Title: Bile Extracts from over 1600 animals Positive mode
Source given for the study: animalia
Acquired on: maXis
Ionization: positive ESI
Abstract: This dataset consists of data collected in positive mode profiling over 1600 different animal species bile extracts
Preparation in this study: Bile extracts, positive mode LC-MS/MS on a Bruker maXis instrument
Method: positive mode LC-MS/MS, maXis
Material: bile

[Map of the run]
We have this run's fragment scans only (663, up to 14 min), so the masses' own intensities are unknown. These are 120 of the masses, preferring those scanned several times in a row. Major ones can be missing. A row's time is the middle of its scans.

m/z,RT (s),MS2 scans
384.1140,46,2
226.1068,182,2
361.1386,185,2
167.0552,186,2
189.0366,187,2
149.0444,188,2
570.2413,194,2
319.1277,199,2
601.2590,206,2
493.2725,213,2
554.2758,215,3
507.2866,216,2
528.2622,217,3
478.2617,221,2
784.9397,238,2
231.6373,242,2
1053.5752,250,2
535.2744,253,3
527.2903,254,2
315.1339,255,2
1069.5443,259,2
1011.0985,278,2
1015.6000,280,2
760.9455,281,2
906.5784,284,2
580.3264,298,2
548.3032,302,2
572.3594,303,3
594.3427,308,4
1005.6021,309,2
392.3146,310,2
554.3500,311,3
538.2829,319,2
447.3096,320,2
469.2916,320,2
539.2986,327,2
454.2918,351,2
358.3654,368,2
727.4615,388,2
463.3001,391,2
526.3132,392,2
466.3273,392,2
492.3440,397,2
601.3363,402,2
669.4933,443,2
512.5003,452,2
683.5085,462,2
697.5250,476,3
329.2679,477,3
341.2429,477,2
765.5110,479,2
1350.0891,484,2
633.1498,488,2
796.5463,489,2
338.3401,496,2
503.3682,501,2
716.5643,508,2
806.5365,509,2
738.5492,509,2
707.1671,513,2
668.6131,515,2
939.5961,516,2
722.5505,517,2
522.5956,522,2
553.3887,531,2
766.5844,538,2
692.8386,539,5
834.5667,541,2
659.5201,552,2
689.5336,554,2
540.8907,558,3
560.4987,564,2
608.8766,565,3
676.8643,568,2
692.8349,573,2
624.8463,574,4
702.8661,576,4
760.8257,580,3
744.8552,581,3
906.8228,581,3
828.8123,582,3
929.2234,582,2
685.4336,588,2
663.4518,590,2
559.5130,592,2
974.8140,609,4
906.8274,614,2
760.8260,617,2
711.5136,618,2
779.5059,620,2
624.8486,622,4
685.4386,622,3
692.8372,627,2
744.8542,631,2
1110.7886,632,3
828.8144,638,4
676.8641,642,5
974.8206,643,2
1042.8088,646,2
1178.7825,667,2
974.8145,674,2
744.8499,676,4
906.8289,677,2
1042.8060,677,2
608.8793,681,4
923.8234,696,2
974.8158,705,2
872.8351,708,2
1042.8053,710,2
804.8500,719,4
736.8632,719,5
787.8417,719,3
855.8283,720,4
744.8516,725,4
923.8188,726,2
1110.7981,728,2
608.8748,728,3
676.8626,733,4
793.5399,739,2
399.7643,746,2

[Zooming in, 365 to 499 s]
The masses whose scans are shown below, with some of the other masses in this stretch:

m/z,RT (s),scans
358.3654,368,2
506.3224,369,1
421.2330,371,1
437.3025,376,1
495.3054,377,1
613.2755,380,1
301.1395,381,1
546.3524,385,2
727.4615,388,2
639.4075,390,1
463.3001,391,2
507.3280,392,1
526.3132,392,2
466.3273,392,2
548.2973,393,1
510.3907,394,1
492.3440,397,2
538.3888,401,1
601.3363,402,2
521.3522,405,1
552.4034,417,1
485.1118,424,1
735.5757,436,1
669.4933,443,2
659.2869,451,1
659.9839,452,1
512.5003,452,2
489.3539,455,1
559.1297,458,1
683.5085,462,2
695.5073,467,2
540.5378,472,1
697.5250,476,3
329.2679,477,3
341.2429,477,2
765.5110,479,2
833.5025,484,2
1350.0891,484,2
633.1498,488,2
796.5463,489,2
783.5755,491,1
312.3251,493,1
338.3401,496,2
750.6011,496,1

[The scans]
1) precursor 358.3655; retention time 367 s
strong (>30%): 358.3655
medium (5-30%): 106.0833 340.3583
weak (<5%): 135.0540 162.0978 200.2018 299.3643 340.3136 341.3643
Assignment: The ion is C22H48NO2+. This scan alone may not settle the call.

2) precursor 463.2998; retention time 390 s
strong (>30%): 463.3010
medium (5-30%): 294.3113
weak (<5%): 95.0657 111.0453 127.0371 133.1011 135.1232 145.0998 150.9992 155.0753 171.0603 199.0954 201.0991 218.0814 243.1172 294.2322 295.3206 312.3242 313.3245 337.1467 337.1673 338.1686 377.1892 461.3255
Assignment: The ion is C25H44NaO6+. Another ion of the same compound would help confirm this.

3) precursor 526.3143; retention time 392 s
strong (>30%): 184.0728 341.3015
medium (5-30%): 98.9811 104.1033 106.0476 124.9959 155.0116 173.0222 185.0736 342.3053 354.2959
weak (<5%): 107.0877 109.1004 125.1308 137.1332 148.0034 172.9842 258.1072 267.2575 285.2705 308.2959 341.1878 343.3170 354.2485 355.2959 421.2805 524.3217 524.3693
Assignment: A weak lead: LPS 18:0, C24H48NO9P, [M+H]+.
Annotated peaks: 184.0728 = C5H15NO4P+; 341.3015 = C21H41O3+ (C3H8NO6P lost)

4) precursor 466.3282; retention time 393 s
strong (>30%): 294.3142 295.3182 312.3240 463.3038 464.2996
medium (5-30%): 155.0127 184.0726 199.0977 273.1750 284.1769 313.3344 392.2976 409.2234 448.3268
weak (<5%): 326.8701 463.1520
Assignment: Probably LPE O-18:1, C23H48NO6P, as [M+H]+.

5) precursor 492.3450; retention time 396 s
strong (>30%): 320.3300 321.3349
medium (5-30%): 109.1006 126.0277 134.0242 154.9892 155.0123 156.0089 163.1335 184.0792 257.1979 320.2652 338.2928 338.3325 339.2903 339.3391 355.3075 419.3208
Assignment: Probably LPE O-20:2, C25H50NO6P, as [M+H]+. This scan alone may not settle the call.
Annotated peaks: 109.1006 = C8H13+; 134.0242 = C7H4NO2+; 154.9892 = C6H4O3P+; 163.1335 = C8H19O3+; 320.3300 = C22H42N+ (C3H9O6P lost); 339.2903 = C21H39O3+ (C4H12NO3P lost)

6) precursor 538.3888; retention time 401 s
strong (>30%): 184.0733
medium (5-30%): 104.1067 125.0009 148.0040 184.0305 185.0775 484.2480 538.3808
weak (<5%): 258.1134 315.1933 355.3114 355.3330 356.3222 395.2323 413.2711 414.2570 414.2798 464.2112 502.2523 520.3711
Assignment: A weak lead: LPC 19:0, C27H56NO7P, [M+H]+.
Annotated peaks: 104.1067 = C5H14NO+; 125.0009 = C2H6O4P+; 184.0733 = C5H15NO4P+; 538.3808 = precursor

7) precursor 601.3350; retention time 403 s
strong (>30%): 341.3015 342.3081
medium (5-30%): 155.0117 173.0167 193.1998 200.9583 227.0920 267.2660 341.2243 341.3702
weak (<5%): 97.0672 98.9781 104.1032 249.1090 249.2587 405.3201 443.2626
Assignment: Probably LPI 18:0, C27H53O12P, as [M+H]+. This scan alone may not settle the call.
Annotated peaks: 227.0920 = C11H15O5+; 249.2587 = C18H33+; 267.2660 = C18H35O+; 341.3015 = C21H41O3+

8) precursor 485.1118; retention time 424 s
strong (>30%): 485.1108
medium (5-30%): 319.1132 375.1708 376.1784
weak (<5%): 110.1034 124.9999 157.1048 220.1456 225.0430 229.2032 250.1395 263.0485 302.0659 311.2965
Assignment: Tentative composition C23H21F3N2NaO3S+. Another ion of the same compound would help confirm this.

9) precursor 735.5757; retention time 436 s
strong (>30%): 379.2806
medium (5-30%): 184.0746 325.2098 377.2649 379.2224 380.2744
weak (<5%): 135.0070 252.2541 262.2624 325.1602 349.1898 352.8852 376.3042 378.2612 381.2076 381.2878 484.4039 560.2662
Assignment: Tentative composition C42H80NaO8+. This scan alone may not settle the call.

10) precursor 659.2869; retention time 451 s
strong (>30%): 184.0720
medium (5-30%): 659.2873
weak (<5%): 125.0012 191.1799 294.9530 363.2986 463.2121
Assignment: Candidate ion formulas, none certain: C35H49O8P2+ 0.11.

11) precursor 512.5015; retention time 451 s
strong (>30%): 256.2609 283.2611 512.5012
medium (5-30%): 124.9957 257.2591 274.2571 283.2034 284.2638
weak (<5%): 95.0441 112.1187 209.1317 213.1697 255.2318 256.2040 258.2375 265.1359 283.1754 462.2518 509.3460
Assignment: The ion is C32H66NO3+. This scan alone may not settle the call.
Annotated peaks: 256.2609 = C16H34NO+; 283.2611 = C18H35O2+; 512.5012 = precursor

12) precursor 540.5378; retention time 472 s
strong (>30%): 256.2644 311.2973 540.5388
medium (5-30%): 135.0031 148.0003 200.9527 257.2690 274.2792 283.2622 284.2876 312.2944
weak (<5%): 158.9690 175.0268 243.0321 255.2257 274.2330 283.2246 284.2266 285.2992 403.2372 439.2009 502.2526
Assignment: Tentative composition C34H70NO3+. This scan alone may not settle the call.

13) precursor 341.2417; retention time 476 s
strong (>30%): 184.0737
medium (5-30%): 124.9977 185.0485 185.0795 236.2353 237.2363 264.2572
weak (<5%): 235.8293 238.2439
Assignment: Candidate ion formulas, none certain: C18H33N2O4+ 0.51. If right, neutral C18H32N2O4, [M+H]+. Assuming C18H33N2O4+: assigned product ions: 236.2353 C16H30N+, 124.9977 C4HN2O3+.

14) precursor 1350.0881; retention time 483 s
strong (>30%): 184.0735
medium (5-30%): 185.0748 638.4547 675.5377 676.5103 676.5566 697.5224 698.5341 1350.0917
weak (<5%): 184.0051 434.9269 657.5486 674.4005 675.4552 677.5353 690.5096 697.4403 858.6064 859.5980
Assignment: Tentative composition C74H151N4O12P2+.
Annotated peaks: 184.0735 = C5H15NO4P+; 1350.0917 = precursor

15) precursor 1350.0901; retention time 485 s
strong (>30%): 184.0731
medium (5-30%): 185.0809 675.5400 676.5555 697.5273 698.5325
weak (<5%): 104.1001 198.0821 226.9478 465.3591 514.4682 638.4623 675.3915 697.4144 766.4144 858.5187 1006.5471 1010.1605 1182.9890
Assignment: Tentative composition C74H151N4O12P2+.

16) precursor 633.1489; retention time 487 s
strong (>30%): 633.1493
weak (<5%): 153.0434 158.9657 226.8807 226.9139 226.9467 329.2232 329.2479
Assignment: Likely siloxane background ion. This scan alone may not settle the call.

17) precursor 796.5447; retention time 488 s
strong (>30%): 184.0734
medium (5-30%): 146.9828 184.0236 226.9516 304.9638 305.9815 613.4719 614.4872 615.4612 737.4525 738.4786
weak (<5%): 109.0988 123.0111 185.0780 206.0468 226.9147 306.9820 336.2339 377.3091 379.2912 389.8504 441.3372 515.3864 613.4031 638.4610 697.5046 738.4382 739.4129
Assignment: Ion C44H79NO9P+, likely [M+H]+ of C44H78NO9P; structure open.
Annotated peaks: 146.9828 = C4H4O4P+; 184.0236 = C7H6NO5+; 184.0734 = C5H15NO4P+

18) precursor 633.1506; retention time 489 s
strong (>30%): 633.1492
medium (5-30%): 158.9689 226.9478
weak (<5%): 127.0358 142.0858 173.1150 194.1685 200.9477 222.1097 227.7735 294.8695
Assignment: Likely siloxane background ion. This scan alone may not settle the call.

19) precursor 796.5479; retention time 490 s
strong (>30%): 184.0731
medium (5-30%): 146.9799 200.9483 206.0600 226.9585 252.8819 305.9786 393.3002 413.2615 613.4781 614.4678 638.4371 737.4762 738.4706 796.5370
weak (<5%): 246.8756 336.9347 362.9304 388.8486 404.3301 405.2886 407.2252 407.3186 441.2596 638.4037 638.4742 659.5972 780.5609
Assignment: Ion C44H79NO9P+, likely [M+H]+ of C44H78NO9P; structure open.
Annotated peaks: 184.0731 = C5H15NO4P+; 206.0600 = C14H8NO+; 226.9585 = C4H4O9P+; 393.3002 = C24H41O4+; 441.2596 = C20H42O8P+; 638.4371 = C32H65NO9P+ (C12H14 lost); 737.4762 = C41H70O9P+ (C3H9N lost); 738.4706 = C40H69NO9P+ (C4H10 lost)

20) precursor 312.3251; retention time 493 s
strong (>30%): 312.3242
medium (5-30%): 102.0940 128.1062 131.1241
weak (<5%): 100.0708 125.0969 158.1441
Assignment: The ion is C20H42NO+. This scan alone may not settle the call.

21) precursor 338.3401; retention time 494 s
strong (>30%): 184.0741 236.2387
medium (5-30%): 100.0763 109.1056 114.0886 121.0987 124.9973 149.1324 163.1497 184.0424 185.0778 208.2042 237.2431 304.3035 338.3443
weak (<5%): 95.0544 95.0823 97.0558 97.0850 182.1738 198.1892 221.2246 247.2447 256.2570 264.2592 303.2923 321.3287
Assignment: Candidate ion formulas, none certain: C22H44NO+ 0.72. If right, neutral C22H43NO, [M+H]+. Assuming C22H44NO+: fragments: 236.2387 C16H30N+, 221.2246 C16H29+, 208.2042 C14H26N+, 149.1324 C11H17+, 100.0763 C5H10NO+.

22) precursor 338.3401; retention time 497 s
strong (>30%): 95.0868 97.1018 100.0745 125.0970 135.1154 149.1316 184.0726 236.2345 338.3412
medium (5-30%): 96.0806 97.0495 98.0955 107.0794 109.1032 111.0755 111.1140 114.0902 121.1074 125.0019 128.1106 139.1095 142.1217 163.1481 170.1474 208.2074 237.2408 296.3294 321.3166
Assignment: Mass differences fit C2H2O to 296.3294. Small ions: 125.0970 C8H13O+, 98.0955 C6H12N+, 97.1018 C7H13+, 97.0495 C3H5N4+, 95.0868 C7H11+.

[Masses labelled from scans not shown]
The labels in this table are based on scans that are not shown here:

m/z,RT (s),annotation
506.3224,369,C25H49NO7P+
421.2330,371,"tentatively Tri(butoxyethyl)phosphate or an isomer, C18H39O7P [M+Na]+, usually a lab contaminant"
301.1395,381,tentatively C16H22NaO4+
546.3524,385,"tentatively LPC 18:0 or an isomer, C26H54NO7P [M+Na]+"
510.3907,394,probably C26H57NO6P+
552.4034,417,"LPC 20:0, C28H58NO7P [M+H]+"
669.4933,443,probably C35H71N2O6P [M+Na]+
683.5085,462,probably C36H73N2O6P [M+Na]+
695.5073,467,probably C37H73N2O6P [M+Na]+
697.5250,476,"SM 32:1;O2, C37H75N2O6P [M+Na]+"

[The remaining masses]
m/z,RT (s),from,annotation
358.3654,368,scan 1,probably C22H48NO2+
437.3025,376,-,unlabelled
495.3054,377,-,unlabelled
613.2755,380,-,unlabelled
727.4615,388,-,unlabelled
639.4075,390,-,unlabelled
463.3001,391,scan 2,probably C25H44NaO6+
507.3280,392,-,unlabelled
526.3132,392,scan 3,"tentatively LPS 18:0, C24H48NO9P [M+H]+"
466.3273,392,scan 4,"likely LPE O-18:1, C23H48NO6P [M+H]+"
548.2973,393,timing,probably [M+Na]+ of the molecule that gives 526.3132 (tentatively LPS 18:0)
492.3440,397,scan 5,"likely LPE O-20:2, C25H50NO6P [M+H]+"
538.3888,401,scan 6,"tentatively LPC 19:0, C27H56NO7P [M+H]+"
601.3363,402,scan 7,"likely LPI 18:0, C27H53O12P [M+H]+"
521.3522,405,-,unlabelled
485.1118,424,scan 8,tentatively C23H21F3N2NaO3S+
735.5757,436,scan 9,tentatively C42H80NaO8+
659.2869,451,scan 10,unlabelled
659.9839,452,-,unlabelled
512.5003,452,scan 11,probably C32H66NO3+
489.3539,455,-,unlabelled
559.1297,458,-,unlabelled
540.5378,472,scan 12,tentatively C34H70NO3+
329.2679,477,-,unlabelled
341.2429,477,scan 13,unlabelled
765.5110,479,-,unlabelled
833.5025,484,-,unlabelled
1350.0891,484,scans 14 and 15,tentatively C74H151N4O12P2+
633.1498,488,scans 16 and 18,probably a siloxane background ion
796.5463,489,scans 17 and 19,probably C44H78NO9P [M+H]+
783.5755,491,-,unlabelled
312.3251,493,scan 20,probably C20H42NO+
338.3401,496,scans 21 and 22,unlabelled
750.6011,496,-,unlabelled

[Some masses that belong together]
- At 392 s, 2 masses probably come from one molecule, tentatively LPS 18:0 (C24H48NO9P): 526.3132 [M+H]+ and 548.2973 [M+Na]+.